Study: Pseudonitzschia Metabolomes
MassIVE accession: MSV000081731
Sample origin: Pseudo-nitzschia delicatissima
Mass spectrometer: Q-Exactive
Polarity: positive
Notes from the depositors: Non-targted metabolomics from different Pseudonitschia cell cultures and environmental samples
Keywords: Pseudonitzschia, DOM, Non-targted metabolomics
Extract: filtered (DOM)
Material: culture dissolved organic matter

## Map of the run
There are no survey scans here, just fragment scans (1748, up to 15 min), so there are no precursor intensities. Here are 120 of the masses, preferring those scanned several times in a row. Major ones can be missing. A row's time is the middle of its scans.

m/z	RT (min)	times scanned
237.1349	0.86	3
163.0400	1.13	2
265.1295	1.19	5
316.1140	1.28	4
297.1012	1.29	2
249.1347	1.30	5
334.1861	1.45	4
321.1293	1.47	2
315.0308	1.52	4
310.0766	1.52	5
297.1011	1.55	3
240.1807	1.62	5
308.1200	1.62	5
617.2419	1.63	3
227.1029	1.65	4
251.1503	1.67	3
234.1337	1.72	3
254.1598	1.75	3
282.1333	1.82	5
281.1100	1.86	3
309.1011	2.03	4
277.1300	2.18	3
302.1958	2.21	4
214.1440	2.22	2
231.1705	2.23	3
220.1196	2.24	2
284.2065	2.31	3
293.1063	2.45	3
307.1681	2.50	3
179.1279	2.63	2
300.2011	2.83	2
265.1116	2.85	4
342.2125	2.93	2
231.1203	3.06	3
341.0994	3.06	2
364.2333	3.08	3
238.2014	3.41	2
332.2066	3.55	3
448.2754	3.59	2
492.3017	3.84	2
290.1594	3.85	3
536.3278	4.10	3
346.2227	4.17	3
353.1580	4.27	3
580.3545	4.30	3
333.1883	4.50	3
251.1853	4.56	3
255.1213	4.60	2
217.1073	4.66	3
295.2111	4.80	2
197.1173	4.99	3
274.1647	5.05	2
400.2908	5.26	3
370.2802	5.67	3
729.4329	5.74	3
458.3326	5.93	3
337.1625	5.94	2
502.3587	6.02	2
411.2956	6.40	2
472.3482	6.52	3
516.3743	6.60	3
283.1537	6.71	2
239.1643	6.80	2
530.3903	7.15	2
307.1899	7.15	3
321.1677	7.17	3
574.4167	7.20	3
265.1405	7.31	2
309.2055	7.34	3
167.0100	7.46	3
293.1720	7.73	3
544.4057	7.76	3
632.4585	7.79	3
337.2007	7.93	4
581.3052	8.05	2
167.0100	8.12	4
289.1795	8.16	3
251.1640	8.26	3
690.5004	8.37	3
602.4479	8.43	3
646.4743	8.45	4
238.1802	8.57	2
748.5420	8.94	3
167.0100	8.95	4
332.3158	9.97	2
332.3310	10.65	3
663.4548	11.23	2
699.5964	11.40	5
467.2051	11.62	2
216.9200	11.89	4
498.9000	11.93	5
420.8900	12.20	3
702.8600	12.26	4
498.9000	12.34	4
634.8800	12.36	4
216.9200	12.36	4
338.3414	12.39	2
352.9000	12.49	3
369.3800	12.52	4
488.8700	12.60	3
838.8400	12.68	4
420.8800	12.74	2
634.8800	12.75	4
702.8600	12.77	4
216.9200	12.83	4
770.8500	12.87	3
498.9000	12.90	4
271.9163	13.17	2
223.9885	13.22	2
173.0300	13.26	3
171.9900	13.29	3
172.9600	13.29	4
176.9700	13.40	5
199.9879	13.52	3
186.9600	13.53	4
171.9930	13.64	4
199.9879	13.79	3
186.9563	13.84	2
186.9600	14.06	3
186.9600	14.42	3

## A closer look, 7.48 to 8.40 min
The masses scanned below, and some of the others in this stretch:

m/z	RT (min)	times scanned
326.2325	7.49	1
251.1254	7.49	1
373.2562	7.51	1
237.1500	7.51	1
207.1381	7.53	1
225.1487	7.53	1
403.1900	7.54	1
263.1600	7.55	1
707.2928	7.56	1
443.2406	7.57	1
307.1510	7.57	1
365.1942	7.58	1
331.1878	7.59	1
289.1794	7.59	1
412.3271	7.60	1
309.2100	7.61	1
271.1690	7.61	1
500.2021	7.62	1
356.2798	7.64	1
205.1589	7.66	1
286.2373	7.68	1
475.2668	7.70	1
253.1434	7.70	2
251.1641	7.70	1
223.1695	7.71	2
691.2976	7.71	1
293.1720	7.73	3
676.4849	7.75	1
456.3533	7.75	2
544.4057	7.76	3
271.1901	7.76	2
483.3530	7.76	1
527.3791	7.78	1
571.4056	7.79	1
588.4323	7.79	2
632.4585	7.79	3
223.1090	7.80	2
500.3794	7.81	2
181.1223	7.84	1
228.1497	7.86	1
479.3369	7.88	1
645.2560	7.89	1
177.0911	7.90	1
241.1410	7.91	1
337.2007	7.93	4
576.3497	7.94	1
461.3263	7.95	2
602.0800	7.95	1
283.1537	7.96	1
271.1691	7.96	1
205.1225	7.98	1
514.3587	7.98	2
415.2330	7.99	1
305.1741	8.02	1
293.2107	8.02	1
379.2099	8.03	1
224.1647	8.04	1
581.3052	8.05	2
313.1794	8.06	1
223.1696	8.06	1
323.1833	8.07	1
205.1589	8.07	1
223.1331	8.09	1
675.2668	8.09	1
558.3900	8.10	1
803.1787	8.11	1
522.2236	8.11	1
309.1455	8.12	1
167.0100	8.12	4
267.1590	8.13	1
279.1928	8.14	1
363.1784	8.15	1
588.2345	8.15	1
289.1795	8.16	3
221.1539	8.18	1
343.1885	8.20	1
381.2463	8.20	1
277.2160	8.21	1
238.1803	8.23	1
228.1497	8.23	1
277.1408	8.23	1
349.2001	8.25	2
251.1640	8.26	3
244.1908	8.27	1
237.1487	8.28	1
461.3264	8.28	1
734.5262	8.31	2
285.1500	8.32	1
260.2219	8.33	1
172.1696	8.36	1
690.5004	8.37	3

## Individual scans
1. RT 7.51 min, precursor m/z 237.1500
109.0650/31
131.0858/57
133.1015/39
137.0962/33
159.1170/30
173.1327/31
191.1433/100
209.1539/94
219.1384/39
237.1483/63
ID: Composition C14H21O3+; not identified further.
Annotated peaks:
  237.1483: C14H21O3+ (precursor)
  219.1384: C14H19O2+ (H2O lost)
  209.1539: C13H21O2+ (CO lost)
  191.1433: C13H19O+ (CH2O2 lost)
  173.1327: C13H17+ (CH2O2 + H2O lost)
  159.1170: C12H15+ (C2H6O3 lost)
  137.0962: C9H13O+
  133.1015: C10H13+
  131.0858: C10H11+
  109.0650: C7H9O+

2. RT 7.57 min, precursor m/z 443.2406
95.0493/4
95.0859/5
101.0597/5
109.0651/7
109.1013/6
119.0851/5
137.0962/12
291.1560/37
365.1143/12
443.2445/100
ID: Fragments with one fitting formula: 137.0962 C9H13O+, 119.0851 C9H11+, 109.1013 C8H13+, 109.0651 C7H9O+, 101.0597 C5H9O2+, 95.0859 C7H11+, 95.0493 C6H7O+.

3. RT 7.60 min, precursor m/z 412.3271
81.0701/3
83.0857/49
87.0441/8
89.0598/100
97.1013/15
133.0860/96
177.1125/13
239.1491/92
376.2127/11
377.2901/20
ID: C20H46NO7+; most likely C20H42O7 as [M+NH4]+. No structure assigned. Likely class: Organooxygen compounds.
Structure candidates for C20H42O7 [M+NH4]+, most likely first:
  OCCCCCCCCCCOCCOCCOCCOCCOCCO (in silico), p=9%
  CCCCCCCCC(O)COCCOCCOCCOCCOCCO, p=7%
  none of these, p=84%
Annotated peaks:
  377.2901: C20H41O6+ (H2O + NH3 lost)
  239.1491: C10H23O6+
  177.1125: C8H17O4+
  133.0860: C6H13O3+
  97.1013: C7H13+
  89.0598: C4H9O2+
  87.0441: C4H7O2+
  83.0857: C6H11+

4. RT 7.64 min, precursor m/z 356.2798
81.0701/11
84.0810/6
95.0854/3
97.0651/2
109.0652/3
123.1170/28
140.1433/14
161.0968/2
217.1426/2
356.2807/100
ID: Composition C20H38NO4+; not identified further. Likely class: Fatty Acyls.
Annotated peaks:
  356.2807: C20H38NO4+ (precursor)
  161.0968: C11H13O+
  140.1433: C9H18N+
  123.1170: C9H15+
  109.0652: C7H9O+
  97.0651: C6H9O+
  95.0854: C7H11+
  84.0810: C5H10N+
  81.0701: C6H9+

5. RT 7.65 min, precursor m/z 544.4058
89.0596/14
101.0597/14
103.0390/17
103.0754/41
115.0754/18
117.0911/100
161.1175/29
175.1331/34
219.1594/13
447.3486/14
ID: C26H58NO10+; most likely C26H54O10 as [M+NH4]+. No structure assigned. Likely class: Organooxygen compounds.
Structure candidates for C26H54O10 [M+NH4]+, most likely first:
  OCCCCCCCCCCOCCOCCOCCOCCOCCOCCOCCOCCO (in silico), p=10%
  CCCCCCCCC(O)COCCOCCOCCOCCOCCOCCOCCOCCO, p=4%
  none of these, p=86%
Annotated peaks:
  219.1594: C11H23O4+
  175.1331: C9H19O3+
  161.1175: C8H17O3+
  117.0911: C6H13O2+
  115.0754: C6H11O2+
  103.0754: C5H11O2+
  103.0390: C4H7O3+
  101.0597: C5H9O2+
  89.0596: C4H9O2+

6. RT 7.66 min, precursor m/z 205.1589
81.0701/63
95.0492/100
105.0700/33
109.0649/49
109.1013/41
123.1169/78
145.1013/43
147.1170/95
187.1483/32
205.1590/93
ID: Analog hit: Nootkatone | C=C(C)C1CCC2=CC(=O)CC(C)C2(C)C1 | [M+H]+ | delta -14.0157 | -CH2. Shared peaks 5, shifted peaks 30. So [M+H]+ of C14H20O. Probably one CH2 fewer (demethylated form or lower homolog); the site is not known. The scaffold is a hypothesis.
Annotated peaks:
  205.1590: C14H21O+ (precursor)
  187.1483: C14H19+ (H2O lost)
  147.1170: C11H15+ (C3H6O lost)
  145.1013: C11H13+ (C3H8O lost)
  123.1169: C9H15+ (C5H6O lost)
  109.1013: C8H13+ (C6H8O lost)
  109.0649: C7H9O+ (C7H12 lost)
  105.0700: C8H9+
  95.0492: C6H7O+
  81.0701: C6H9+

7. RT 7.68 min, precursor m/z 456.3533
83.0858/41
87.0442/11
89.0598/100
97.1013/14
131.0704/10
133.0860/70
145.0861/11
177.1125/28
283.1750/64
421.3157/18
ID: C22H50NO8+; most likely C22H46O8 as [M+NH4]+. No structure assigned.
Annotated peaks:
  421.3157: C22H45O7+ (H2O + NH3 lost)
  283.1750: C12H27O7+
  177.1125: C8H17O4+
  145.0861: C7H13O3+
  133.0860: C6H13O3+
  131.0704: C6H11O3+
  97.1013: C7H13+
  89.0598: C4H9O2+
  87.0442: C4H7O2+
  83.0858: C6H11+

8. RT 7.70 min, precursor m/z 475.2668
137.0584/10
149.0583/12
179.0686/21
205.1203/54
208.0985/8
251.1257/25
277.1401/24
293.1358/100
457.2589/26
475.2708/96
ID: Not annotated.

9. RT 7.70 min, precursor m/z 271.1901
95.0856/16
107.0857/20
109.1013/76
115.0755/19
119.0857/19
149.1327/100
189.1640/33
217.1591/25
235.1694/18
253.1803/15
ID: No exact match. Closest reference: Verrucarol, CC1=CC2OC3CC(O)C(C)(C2(CO)CC1)C31CO1 ([M+H]+ 267.1591), shifted by +4.0313 (+H4). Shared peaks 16, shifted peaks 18. Formula C15H26O4, [M+H]+. The formula is firmer than the structure.
Annotated peaks:
  253.1803: C15H25O3+ (H2O lost)
  235.1694: C15H23O2+ (2 H2O lost)
  217.1591: C15H21O+ (3 H2O lost)
  189.1640: C14H21+
  149.1327: C11H17+
  119.0857: C9H11+
  109.1013: C8H13+
  107.0857: C8H11+
  95.0856: C7H11+

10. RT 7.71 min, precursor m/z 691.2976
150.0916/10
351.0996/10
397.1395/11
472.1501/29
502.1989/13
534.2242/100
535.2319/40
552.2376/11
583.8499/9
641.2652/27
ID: Fragments with one fitting formula: 150.0916 C9H12NO+.

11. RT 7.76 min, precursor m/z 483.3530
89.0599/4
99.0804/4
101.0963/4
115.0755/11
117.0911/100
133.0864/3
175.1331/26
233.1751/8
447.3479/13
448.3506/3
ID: Tentatively PPG (8), CC(O)COC(C)COC(C)COC(C)COC(C)COC(C)COC(C)COC(C)CO (C24H50O9, [M+H]+). Likely class: Organooxygen compounds.
Structure candidates for C24H50O9 [M+H]+, most likely first:
  PPG (8), CC(O)COC(C)COC(C)COC(C)COC(C)COC(C)COC(C)COC(C)CO, p=62%
  CC(O)COC(C)COC(C)COC(C)COCC(C)OCC(C)OCC(C)OCC(C)O, p=6%
  OCCCOCCCOCCCOCCCOCCCOCCCOCCCOCCCO, p=6%
  none of these, p=26%
Annotated peaks:
  233.1751: C12H25O4+
  175.1331: C9H19O3+
  117.0911: C6H13O2+
  115.0755: C6H11O2+
  99.0804: C6H11O+

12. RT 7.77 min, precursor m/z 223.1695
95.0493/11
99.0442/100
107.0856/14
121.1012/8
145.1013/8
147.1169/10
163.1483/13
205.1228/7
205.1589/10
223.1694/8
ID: Composition C14H23O2+; not identified further.
Annotated peaks:
  223.1694: C14H23O2+ (precursor)
  205.1589: C14H21O+ (H2O lost)
  163.1483: C12H19+ (C2H4O2 lost)
  147.1169: C11H15+ (C3H8O2 lost)
  145.1013: C11H13+
  121.1012: C9H13+
  107.0856: C8H11+
  99.0442: C5H7O2+
  95.0493: C6H7O+

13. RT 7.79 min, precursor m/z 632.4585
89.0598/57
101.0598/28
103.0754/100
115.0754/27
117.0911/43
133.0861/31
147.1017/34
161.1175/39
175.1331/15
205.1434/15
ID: C30H66NO12+; most likely C30H62O12 as [M+NH4]+. No structure assigned. Likely class: Organooxygen compounds.
Annotated peaks:
  205.1434: C10H21O4+
  175.1331: C9H19O3+
  161.1175: C8H17O3+
  147.1017: C7H15O3+
  133.0861: C6H13O3+
  117.0911: C6H13O2+
  115.0754: C6H11O2+
  103.0754: C5H11O2+
  101.0598: C5H9O2+
  89.0598: C4H9O2+

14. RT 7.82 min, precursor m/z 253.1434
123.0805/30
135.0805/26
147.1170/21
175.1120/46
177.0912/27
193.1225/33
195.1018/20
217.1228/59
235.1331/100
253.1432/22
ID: Level 3: related to the [M+H-H2O]+ ion of artemisinin, CC1CCC2C(C)C(=O)OC3OC4(C)CCC1C32OO4, with -C (-12.0000 Da). (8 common, 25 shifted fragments) That gives C14H21O4+. The formula is firmer than the structure.
Annotated peaks:
  253.1432: C14H21O4+ (precursor)
  235.1331: C14H19O3+ (H2O lost)
  217.1228: C14H17O2+ (2 H2O lost)
  195.1018: C11H15O3+ (C3H6O lost)
  193.1225: C12H17O2+ (C2H4O2 lost)
  177.0912: C11H13O2+ (C3H8O2 lost)
  175.1120: C12H15O+ (C2H6O3 lost)
  147.1170: C11H15+
  135.0805: C9H11O+
  123.0805: C8H11O+

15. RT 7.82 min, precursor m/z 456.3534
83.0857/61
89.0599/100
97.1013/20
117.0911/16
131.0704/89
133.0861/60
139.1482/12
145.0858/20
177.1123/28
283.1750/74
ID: C22H50NO8+; most likely C22H46O8 as [M+NH4]+. No structure assigned.
Annotated peaks:
  283.1750: C12H27O7+
  177.1123: C8H17O4+
  145.0858: C7H13O3+
  139.1482: C10H19+
  133.0861: C6H13O3+
  131.0704: C6H11O3+
  117.0911: C6H13O2+
  97.1013: C7H13+
  89.0599: C4H9O2+
  83.0857: C6H11+

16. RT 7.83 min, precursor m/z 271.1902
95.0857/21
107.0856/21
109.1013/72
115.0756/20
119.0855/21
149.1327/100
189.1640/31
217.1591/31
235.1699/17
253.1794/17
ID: C15H27O4+; most likely C15H26O4 as [M+H]+. No structure assigned.
Annotated peaks:
  253.1794: C15H25O3+ (H2O lost)
  235.1699: C15H23O2+ (2 H2O lost)
  217.1591: C15H21O+ (3 H2O lost)
  189.1640: C14H21+
  149.1327: C11H17+
  119.0855: C9H11+
  115.0756: C6H11O2+
  109.1013: C8H13+
  107.0856: C8H11+
  95.0857: C7H11+

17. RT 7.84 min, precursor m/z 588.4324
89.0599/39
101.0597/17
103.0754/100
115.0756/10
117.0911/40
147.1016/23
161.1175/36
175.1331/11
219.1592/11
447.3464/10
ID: C28H62NO11+; most likely C28H58O11 as [M+NH4]+. No structure assigned. Likely class: Organooxygen compounds.
Annotated peaks:
  219.1592: C11H23O4+
  175.1331: C9H19O3+
  161.1175: C8H17O3+
  147.1016: C7H15O3+
  117.0911: C6H13O2+
  115.0756: C6H11O2+
  103.0754: C5H11O2+
  101.0597: C5H9O2+
  89.0599: C4H9O2+

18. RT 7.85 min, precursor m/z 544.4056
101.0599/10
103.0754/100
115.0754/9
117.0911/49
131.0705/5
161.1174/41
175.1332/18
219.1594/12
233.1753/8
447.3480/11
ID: C26H58NO10+; most likely C26H54O10 as [M+NH4]+. No structure assigned.
Structure candidates for C26H54O10 [M+NH4]+, most likely first:
  CC(O)COC(C)COC(C)COC(C)COC(C)COC(C)COC(C)COC(C)COCCO (in silico), p=13%
  CC(CO)OCC(C)OCC(C)OCC(C)OCC(C)OCC(C)OCC(C)OCC(C)OCCO (in silico), p=8%
  none of these, p=79%
Annotated peaks:
  233.1753: C12H25O4+
  219.1594: C11H23O4+
  175.1332: C9H19O3+
  161.1174: C8H17O3+
  131.0705: C6H11O3+
  117.0911: C6H13O2+
  115.0754: C6H11O2+
  103.0754: C5H11O2+
  101.0599: C5H9O2+

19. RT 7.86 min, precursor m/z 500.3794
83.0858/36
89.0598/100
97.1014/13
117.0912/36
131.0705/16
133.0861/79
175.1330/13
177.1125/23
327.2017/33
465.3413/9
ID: Comes out with scan 11, and the two masses fit one molecule, C24H50O9, as [M+H]+ there and [M+NH4]+ here. The ion is then C24H54NO9+.
Structure candidates for C24H50O9 [M+NH4]+, most likely first:
  CCCCCCCCC(O)COCCOCCOCCOCCOCCOCCOCCO, p=15%
  OCCCCCCCCCCOCCOCCOCCOCCOCCOCCOCCO (in silico), p=6%
  none of these, p=79%
Annotated peaks:
  465.3413: C24H49O8+ (H2O + NH3 lost)
  327.2017: C14H31O8+
  177.1125: C8H17O4+
  175.1330: C9H19O3+
  133.0861: C6H13O3+
  131.0705: C6H11O3+
  117.0912: C6H13O2+
  97.1014: C7H13+
  89.0598: C4H9O2+
  83.0858: C6H11+

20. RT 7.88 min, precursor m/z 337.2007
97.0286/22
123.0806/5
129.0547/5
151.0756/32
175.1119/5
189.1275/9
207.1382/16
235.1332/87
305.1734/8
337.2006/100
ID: C19H29O5+; most likely C19H28O5 as [M+H]+. No structure assigned.
Annotated peaks:
  337.2006: C19H29O5+ (precursor)
  235.1332: C14H19O3+
  207.1382: C13H19O2+
  189.1275: C13H17O+
  175.1119: C12H15O+
  151.0756: C9H11O2+
  129.0547: C6H9O3+
  123.0806: C8H11O+
  97.0286: C5H5O2+

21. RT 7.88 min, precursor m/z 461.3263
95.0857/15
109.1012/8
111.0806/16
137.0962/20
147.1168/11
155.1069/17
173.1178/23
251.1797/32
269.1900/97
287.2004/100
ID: Composition C28H45O5+; not identified further.
Annotated peaks:
  287.2004: C19H27O2+
  269.1900: C19H25O+
  251.1797: C19H23+
  173.1178: C9H17O3+
  155.1069: C9H15O2+
  147.1168: C11H15+
  137.0962: C9H13O+
  111.0806: C7H11O+
  109.1012: C8H13+
  95.0857: C7H11+

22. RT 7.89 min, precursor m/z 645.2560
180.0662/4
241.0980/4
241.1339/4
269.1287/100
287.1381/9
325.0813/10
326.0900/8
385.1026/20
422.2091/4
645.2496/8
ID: C34H37N4O9+; most likely C34H36N4O9 as [M+H]+. No structure assigned. Likely class: Tetrapyrroles and derivatives.
Annotated peaks:
  645.2496: C34H37N4O9+ (precursor)
  385.1026: C19H17N2O7+
  325.0813: C17H13N2O5+
  269.1287: C16H17N2O2+
  241.1339: C15H17N2O+
  241.0980: C14H13N2O2+
  180.0662: C9H10NO3+

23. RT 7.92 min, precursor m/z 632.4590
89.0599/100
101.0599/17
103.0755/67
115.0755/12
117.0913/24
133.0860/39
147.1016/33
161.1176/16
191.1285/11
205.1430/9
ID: C30H66NO12+; most likely C30H62O12 as [M+NH4]+. No structure assigned. Likely class: Organooxygen compounds.
Annotated peaks:
  205.1430: C10H21O4+
  191.1285: C9H19O4+
  161.1176: C8H17O3+
  147.1016: C7H15O3+
  133.0860: C6H13O3+
  117.0913: C6H13O2+
  115.0755: C6H11O2+
  103.0755: C5H11O2+
  101.0599: C5H9O2+
  89.0599: C4H9O2+

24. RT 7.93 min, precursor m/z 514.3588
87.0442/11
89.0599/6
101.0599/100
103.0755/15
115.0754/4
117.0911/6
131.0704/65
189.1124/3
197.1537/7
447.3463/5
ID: C24H52NO10+; most likely C24H48O10 as [M+NH4]+. No structure assigned.
Annotated peaks:
  197.1537: C12H21O2+
  131.0704: C6H11O3+
  117.0911: C6H13O2+
  103.0755: C5H11O2+
  101.0599: C5H9O2+
  89.0599: C4H9O2+
  87.0442: C4H7O2+

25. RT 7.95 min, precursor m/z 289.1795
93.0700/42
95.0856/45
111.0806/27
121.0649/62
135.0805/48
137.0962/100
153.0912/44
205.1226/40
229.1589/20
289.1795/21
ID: Composition C18H25O3+; not identified further.
Annotated peaks:
  289.1795: C18H25O3+ (precursor)
  229.1589: C16H21O+ (C2H4O2 lost)
  205.1226: C13H17O2+ (C5H8O lost)
  153.0912: C9H13O2+
  137.0962: C9H13O+
  135.0805: C9H11O+
  121.0649: C8H9O+
  111.0806: C7H11O+
  95.0856: C7H11+
  93.0700: C7H9+

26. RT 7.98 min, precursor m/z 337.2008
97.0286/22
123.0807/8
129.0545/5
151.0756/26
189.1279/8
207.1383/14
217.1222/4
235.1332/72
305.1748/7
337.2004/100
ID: Level 3: related to the [M+H-H2O]+ ion of 1-[4,5-bis(hydroxymethyl)-3-methoxy-2-methylphenoxy]-3-methylbutane-2,3-diol, COc1c(C)c(OCC(O)C(C)(C)O)cc(CO)c1CO, with +C4H6 (+54.0470 Da). (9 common, 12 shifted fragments) That gives C19H29O5+. The formula is firmer than the structure.
Annotated peaks:
  337.2004: C19H29O5+ (precursor)
  235.1332: C14H19O3+
  217.1222: C14H17O2+
  207.1383: C13H19O2+
  189.1279: C13H17O+
  151.0756: C9H11O2+
  123.0807: C8H11O+

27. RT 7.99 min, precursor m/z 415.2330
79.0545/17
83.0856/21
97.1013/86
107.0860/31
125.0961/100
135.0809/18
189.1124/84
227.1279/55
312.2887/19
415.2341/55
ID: Composition C21H35O8+; not identified further.
Annotated peaks:
  415.2341: C21H35O8+ (precursor)
  227.1279: C12H19O4+
  189.1124: C9H17O4+
  135.0809: C9H11O+
  125.0961: C8H13O+
  107.0860: C8H11+
  97.1013: C7H13+
  83.0856: C6H11+
  79.0545: C6H7+

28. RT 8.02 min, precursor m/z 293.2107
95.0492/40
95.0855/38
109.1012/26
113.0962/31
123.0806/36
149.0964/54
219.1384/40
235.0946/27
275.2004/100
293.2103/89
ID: Composition C18H29O3+; not identified further.
Annotated peaks:
  293.2103: C18H29O3+ (precursor)
  275.2004: C18H27O2+ (H2O lost)
  219.1384: C14H19O2+ (C4H10O lost)
  149.0964: C10H13O+
  123.0806: C8H11O+
  113.0962: C7H13O+
  109.1012: C8H13+
  95.0855: C7H11+
  95.0492: C6H7O+

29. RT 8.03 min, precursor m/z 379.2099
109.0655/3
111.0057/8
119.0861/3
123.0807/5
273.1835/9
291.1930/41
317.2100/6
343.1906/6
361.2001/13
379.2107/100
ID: C19H32NaO6+; most likely C19H32O6 as [M+Na]+. No structure assigned.
Annotated peaks:
  379.2107: C19H32NaO6+ (precursor)
  361.2001: C19H30NaO5+ (H2O lost)
  317.2100: C18H30NaO3+ (CH2O3 lost)
  291.1930: C16H28NaO3+ (C3H4O3 lost)
  273.1835: C16H26NaO2+
  123.0807: C8H11O+
  119.0861: C9H11+
  111.0057: C3H4NaO3+
  109.0655: C7H9O+

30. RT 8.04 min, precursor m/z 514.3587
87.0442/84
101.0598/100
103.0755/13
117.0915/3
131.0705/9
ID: C24H52NO10+; most likely C24H48O10 as [M+NH4]+. No structure assigned.
Annotated peaks:
  131.0705: C6H11O3+
  103.0755: C5H11O2+
  101.0598: C5H9O2+
  87.0442: C4H7O2+

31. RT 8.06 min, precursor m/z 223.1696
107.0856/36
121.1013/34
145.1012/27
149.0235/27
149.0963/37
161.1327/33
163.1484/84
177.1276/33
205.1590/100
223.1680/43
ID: Composition C14H23O2+; not identified further.
Annotated peaks:
  223.1680: C14H23O2+ (precursor)
  205.1590: C14H21O+ (H2O lost)
  177.1276: C12H17O+ (C2H6O lost)
  163.1484: C12H19+ (C2H4O2 lost)
  161.1327: C12H17+ (C2H6O2 lost)
  149.0963: C10H13O+ (C4H10O lost)
  145.1012: C11H13+
  121.1013: C9H13+
  107.0856: C8H11+

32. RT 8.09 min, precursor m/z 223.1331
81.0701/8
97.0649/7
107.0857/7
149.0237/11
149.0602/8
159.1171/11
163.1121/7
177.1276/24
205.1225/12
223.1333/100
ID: Level 3: related to the [M+H]+ ion of Terrecyclic Acid, C=C1C(=O)CC2C3CCC(C(=O)O)C12CC3(C)C, with -C2H2 (-26.0157 Da). (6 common, 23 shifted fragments) Formula C13H18O3, [M+H]+. Treat the relationship as a lead only.
Annotated peaks:
  223.1333: C13H19O3+ (precursor)
  205.1225: C13H17O2+ (H2O lost)
  177.1276: C12H17O+ (CH2O2 lost)
  163.1121: C11H15O+ (C2H4O2 lost)
  159.1171: C12H15+ (CH2O2 + H2O lost)
  149.0602: C9H9O2+ (C4H10O lost)
  107.0857: C8H11+
  97.0649: C6H9O+
  81.0701: C6H9+

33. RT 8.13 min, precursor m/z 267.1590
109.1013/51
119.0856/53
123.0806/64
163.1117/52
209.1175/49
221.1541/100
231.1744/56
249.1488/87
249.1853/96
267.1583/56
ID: Composition C15H23O4+; not identified further.
Structure candidates, most likely first:
  Dihydroartemisinin, CC1CCC2C(C)C(O)OC3OC4(C)CCC1C32OO4 as [M+H-H2O]+, p=10%
  CC1=COC2OC3(C)CCC4C(C)CCC1C24OO3 as [M+H]+, p=6%
  Deoxyartemisinin, CC1CCC2C(C)C(=O)OC3OC4(C)CCC1C32O4 as [M+H]+, p=5%
  none of these, p=79%
Annotated peaks:
  267.1583: C15H23O4+ (precursor)
  249.1488: C15H21O3+ (H2O lost)
  221.1541: C14H21O2+ (CH2O2 lost)
  209.1175: C12H17O3+ (C3H6O lost)
  163.1117: C11H15O+
  123.0806: C8H11O+
  119.0856: C9H11+
  109.1013: C8H13+

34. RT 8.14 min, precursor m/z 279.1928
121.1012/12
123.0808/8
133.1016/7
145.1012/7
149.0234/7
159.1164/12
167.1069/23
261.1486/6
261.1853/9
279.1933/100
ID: Formula candidates: C15H28NaO3+ 0.09.

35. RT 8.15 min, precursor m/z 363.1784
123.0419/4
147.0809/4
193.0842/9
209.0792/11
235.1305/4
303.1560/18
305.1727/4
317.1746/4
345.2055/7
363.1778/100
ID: C18H28NaO6+; most likely C18H28O6 as [M+Na]+. No structure assigned.
Annotated peaks:
  363.1778: C18H28NaO6+ (precursor)
  305.1727: C16H26NaO4+ (C2H2O2 lost)
  303.1560: C16H24NaO4+ (C2H4O2 lost)
  235.1305: C12H20NaO3+
  209.0792: C9H14NaO4+
  193.0842: C9H14NaO3+
  147.0809: C10H11O+
  123.0419: C5H8NaO2+

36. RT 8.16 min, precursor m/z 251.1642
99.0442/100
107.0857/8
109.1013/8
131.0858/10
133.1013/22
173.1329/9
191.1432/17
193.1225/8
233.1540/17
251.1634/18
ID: C15H23O3+; most likely C15H22O3 as [M+H]+. No structure assigned.
Annotated peaks:
  251.1634: C15H23O3+ (precursor)
  233.1540: C15H21O2+ (H2O lost)
  193.1225: C12H17O2+ (C3H6O lost)
  191.1432: C13H19O+ (C2H4O2 lost)
  173.1329: C13H17+ (C2H6O3 lost)
  133.1013: C10H13+
  131.0858: C10H11+
  109.1013: C8H13+
  107.0857: C8H11+
  99.0442: C5H7O2+

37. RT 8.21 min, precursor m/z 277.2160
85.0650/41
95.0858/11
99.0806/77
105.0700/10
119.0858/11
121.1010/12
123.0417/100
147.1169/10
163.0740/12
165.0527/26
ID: Composition C18H29O2+; not identified further.
Annotated peaks:
  147.1169: C11H15+
  121.1010: C9H13+
  119.0858: C9H11+
  105.0700: C8H9+
  99.0806: C6H11O+
  95.0858: C7H11+
  85.0650: C5H9O+

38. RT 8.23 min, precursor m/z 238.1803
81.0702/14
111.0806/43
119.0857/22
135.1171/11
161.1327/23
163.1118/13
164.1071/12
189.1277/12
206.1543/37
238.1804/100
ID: Composition C14H24NO2+; not identified further.
Annotated peaks:
  238.1804: C14H24NO2+ (precursor)
  206.1543: C13H20NO+ (CH4O lost)
  189.1277: C13H17O+
  164.1071: C10H14NO+ (C4H10O lost)
  163.1118: C11H15O+ (C3H9NO lost)
  161.1327: C12H17+ (C2H7NO2 lost)
  135.1171: C10H15+
  119.0857: C9H11+
  111.0806: C7H11O+
  81.0702: C6H9+

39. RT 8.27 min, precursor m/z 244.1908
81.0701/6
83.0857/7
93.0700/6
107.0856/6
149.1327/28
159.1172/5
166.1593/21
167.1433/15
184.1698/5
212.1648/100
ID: C13H26NO3+; most likely C13H25NO3 as [M+H]+. No structure assigned. Likely class: Fatty Acyls.
Annotated peaks:
  212.1648: C12H22NO2+ (CH4O lost)
  184.1698: C11H22NO+ (C2H4O2 lost)
  167.1433: C11H19O+ (C2H7NO2 lost)
  166.1593: C11H20N+ (C2H6O3 lost)
  159.1172: C12H15+
  149.1327: C11H17+
  107.0856: C8H11+
  93.0700: C7H9+
  83.0857: C6H11+
  81.0701: C6H9+

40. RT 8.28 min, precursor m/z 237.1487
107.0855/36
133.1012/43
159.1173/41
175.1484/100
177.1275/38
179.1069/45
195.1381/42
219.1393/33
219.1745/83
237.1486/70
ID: Composition C14H21O3+; not identified further.
Structure candidates for C14H20O3 [M+H]+, most likely first:
  CC(=O)C=C(C)C12OOC(C=C1C)CC2(C)C, p=37%
  CC(=O)C=C(C)C12OC1(C)C1OC1CC2(C)C, p=4%
  CC(=O)C=CC12OC1(C)C1(CCC2(C)C)CO1, p=3%
  none of these, p=56%
Annotated peaks:
  237.1486: C14H21O3+ (precursor)
  195.1381: C12H19O2+ (C2H2O lost)
  179.1069: C11H15O2+ (C3H6O lost)
  177.1275: C12H17O+ (C2H4O2 lost)
  175.1484: C13H19+ (CH2O3 lost)
  159.1173: C12H15+ (C2H6O3 lost)
  133.1012: C10H13+
  107.0855: C8H11+

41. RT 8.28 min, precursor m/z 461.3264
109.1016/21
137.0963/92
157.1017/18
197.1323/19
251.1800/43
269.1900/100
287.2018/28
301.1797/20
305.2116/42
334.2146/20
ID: Composition C28H45O5+; not identified further.
Annotated peaks:
  334.2146: C20H30O4+•
  305.2116: C19H29O3+
  301.1797: C19H25O3+
  287.2018: C19H27O2+
  269.1900: C19H25O+
  251.1800: C19H23+
  197.1323: C15H17+
  157.1017: C12H13+
  137.0963: C9H13O+
  109.1016: C8H13+

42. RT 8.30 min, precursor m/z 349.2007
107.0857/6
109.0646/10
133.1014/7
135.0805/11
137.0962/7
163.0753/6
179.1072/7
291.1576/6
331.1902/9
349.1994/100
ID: Composition C20H29O5+; not identified further.
Annotated peaks:
  349.1994: C20H29O5+ (precursor)
  331.1902: C20H27O4+ (H2O lost)
  179.1072: C11H15O2+
  163.0753: C10H11O2+
  137.0962: C9H13O+
  135.0805: C9H11O+
  133.1014: C10H13+
  109.0646: C7H9O+
  107.0857: C8H11+

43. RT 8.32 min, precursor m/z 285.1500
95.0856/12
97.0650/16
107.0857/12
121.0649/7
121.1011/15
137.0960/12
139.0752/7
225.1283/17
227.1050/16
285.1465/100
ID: Neutral losses: C2H4O2 to 225.1283. Fragments with one fitting formula: 137.0960 C9H13O+, 121.1011 C9H13+, 121.0649 C8H9O+, 107.0857 C8H11+, 97.0650 C6H9O+, 95.0856 C7H11+.

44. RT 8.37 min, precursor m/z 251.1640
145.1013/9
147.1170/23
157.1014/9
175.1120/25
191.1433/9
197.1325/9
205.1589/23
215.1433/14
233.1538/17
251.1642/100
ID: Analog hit: Damsin | C=C1C(=O)OC2C1CCC(C)C1CCC(=O)C12C | [M+H]+ | delta +2.0157 | +H2. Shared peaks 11, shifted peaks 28. That gives C15H22O3 ([M+H]+). Most simply two more hydrogens (a reduced form), position undetermined. The scaffold is a hypothesis.
Annotated peaks:
  251.1642: C15H23O3+ (precursor)
  233.1538: C15H21O2+ (H2O lost)
  215.1433: C15H19O+ (2 H2O lost)
  205.1589: C14H21O+ (CH2O2 lost)
  197.1325: C15H17+ (3 H2O lost)
  191.1433: C13H19O+ (C2H4O2 lost)
  175.1120: C12H15O+ (C3H8O2 lost)
  157.1014: C12H13+
  147.1170: C11H15+
  145.1013: C11H13+

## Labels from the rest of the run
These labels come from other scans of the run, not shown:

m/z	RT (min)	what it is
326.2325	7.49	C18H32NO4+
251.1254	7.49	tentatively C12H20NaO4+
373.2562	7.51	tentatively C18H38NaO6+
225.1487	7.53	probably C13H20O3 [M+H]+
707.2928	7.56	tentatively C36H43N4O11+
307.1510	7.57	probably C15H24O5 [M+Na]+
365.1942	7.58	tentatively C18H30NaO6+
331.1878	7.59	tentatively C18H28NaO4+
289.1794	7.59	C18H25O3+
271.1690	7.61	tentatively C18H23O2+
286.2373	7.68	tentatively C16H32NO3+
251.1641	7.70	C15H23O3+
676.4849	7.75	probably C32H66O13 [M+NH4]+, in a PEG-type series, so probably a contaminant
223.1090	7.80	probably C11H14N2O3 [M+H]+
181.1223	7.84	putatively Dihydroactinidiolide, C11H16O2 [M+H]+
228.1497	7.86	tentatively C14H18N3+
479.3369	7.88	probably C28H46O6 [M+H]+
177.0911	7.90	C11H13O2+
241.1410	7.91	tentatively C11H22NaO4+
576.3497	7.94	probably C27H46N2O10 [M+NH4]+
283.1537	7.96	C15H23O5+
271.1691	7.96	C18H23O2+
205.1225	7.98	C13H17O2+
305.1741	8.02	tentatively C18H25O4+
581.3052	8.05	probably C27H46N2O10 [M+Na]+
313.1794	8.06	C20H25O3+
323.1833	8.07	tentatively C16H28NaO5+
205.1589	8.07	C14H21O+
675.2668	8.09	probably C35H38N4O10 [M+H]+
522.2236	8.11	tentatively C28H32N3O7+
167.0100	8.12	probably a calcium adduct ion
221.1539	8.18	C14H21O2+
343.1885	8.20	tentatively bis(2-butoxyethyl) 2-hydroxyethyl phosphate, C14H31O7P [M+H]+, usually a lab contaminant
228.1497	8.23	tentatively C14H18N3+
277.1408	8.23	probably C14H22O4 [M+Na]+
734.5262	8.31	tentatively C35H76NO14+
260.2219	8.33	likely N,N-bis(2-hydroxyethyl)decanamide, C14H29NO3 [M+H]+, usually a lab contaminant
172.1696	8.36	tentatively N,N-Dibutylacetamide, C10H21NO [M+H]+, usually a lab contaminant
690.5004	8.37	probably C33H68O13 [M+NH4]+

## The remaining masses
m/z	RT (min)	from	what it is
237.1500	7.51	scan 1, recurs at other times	C14H21O3+ (perhaps background, or a peak's tail)
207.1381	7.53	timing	probably [M+H-H2O]+ of the molecule that gives 225.1487 (C13H20O3)
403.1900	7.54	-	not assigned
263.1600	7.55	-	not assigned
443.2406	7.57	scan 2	not assigned
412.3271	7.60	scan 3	probably C20H42O7 [M+NH4]+, in a PEG-type series, so probably a contaminant
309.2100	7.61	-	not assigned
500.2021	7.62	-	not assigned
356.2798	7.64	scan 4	C20H38NO4+
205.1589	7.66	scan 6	probably C14H20O [M+H]+
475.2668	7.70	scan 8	not assigned
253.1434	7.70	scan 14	C14H21O4+
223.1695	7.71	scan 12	C14H23O2+
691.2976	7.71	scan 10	not assigned
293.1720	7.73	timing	probably [M+Na]+ of the molecule that gives 271.1901 (C15H26O4)
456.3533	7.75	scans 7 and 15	probably C22H46O8 [M+NH4]+, in a PEG-type series, so probably a contaminant
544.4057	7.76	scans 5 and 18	probably C26H54O10 [M+NH4]+, in a PEG-type series, so probably a contaminant
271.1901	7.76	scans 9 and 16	probably C15H26O4 [M+H]+
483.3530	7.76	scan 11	tentatively PPG (8), C24H50O9 [M+H]+, usually a lab contaminant
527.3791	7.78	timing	probably [M+H]+ of the molecule that gives 544.4057 (C26H54O10), in a PEG-type series, so probably a contaminant
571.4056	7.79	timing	probably [M+H]+ of the molecule that gives 588.4323 (C28H58O11), in a PEG-type series, so probably a contaminant
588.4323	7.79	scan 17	probably C28H58O11 [M+NH4]+, in a PEG-type series, so probably a contaminant
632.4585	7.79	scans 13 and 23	probably C30H62O12 [M+NH4]+, in a PEG-type series, so probably a contaminant
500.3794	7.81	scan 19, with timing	probably [M+NH4]+ of the molecule that gives 483.3530 (tentatively PPG (8)), usually a lab contaminant
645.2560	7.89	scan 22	probably C34H36N4O9 [M+H]+
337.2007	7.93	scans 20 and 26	probably C19H28O5 [M+H]+
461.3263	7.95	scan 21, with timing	probably [M+H-H2O]+ of the molecule that gives 479.3369 (C28H46O6)
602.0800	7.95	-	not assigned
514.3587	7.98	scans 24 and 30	probably C24H48O10 [M+NH4]+
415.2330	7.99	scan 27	C21H35O8+
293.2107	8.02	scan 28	C18H29O3+
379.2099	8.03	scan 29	probably C19H32O6 [M+Na]+
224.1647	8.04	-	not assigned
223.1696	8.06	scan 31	C14H23O2+
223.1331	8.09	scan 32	probably C13H18O3 [M+H]+
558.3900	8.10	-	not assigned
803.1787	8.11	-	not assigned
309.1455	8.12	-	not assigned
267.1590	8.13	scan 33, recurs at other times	C15H23O4+ (perhaps background, or a peak's tail)
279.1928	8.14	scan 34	not assigned
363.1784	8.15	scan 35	probably C18H28O6 [M+Na]+
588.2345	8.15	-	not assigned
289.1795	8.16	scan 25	C18H25O3+
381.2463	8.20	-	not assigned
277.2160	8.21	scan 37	C18H29O2+
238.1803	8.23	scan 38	C14H24NO2+
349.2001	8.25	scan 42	C20H29O5+
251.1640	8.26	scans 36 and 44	probably C15H22O3 [M+H]+
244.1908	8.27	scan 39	probably C13H25NO3 [M+H]+
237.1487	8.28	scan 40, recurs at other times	C14H21O3+ (perhaps background, or a peak's tail)
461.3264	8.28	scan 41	C28H45O5+
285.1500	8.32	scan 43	not assigned

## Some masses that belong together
- At 7.53 min, 2 masses probably come from one molecule, C13H20O3: 225.1487 [M+H]+ and 207.1381 [M+H-H2O]+.
- At 7.76 min, 2 masses probably come from one molecule, C26H54O10, in a PEG-type series, so probably a contaminant: 544.4057 [M+NH4]+ and 527.3791 [M+H]+.
- At 7.76 min, 2 masses probably come from one molecule, C15H26O4: 271.1901 [M+H]+ and 293.1720 [M+Na]+.
- At 7.76 min, 2 masses probably come from one molecule, tentatively PPG (8) (C24H50O9), usually a lab contaminant: 483.3530 [M+H]+ and 500.3794 [M+NH4]+.
- At 7.79 min, 2 masses probably come from one molecule, C28H58O11, in a PEG-type series, so probably a contaminant: 588.4323 [M+NH4]+ and 571.4056 [M+H]+.
- At 7.88 min, 2 masses probably come from one molecule, C28H46O6: 479.3369 [M+H]+ and 461.3263 [M+H-H2O]+.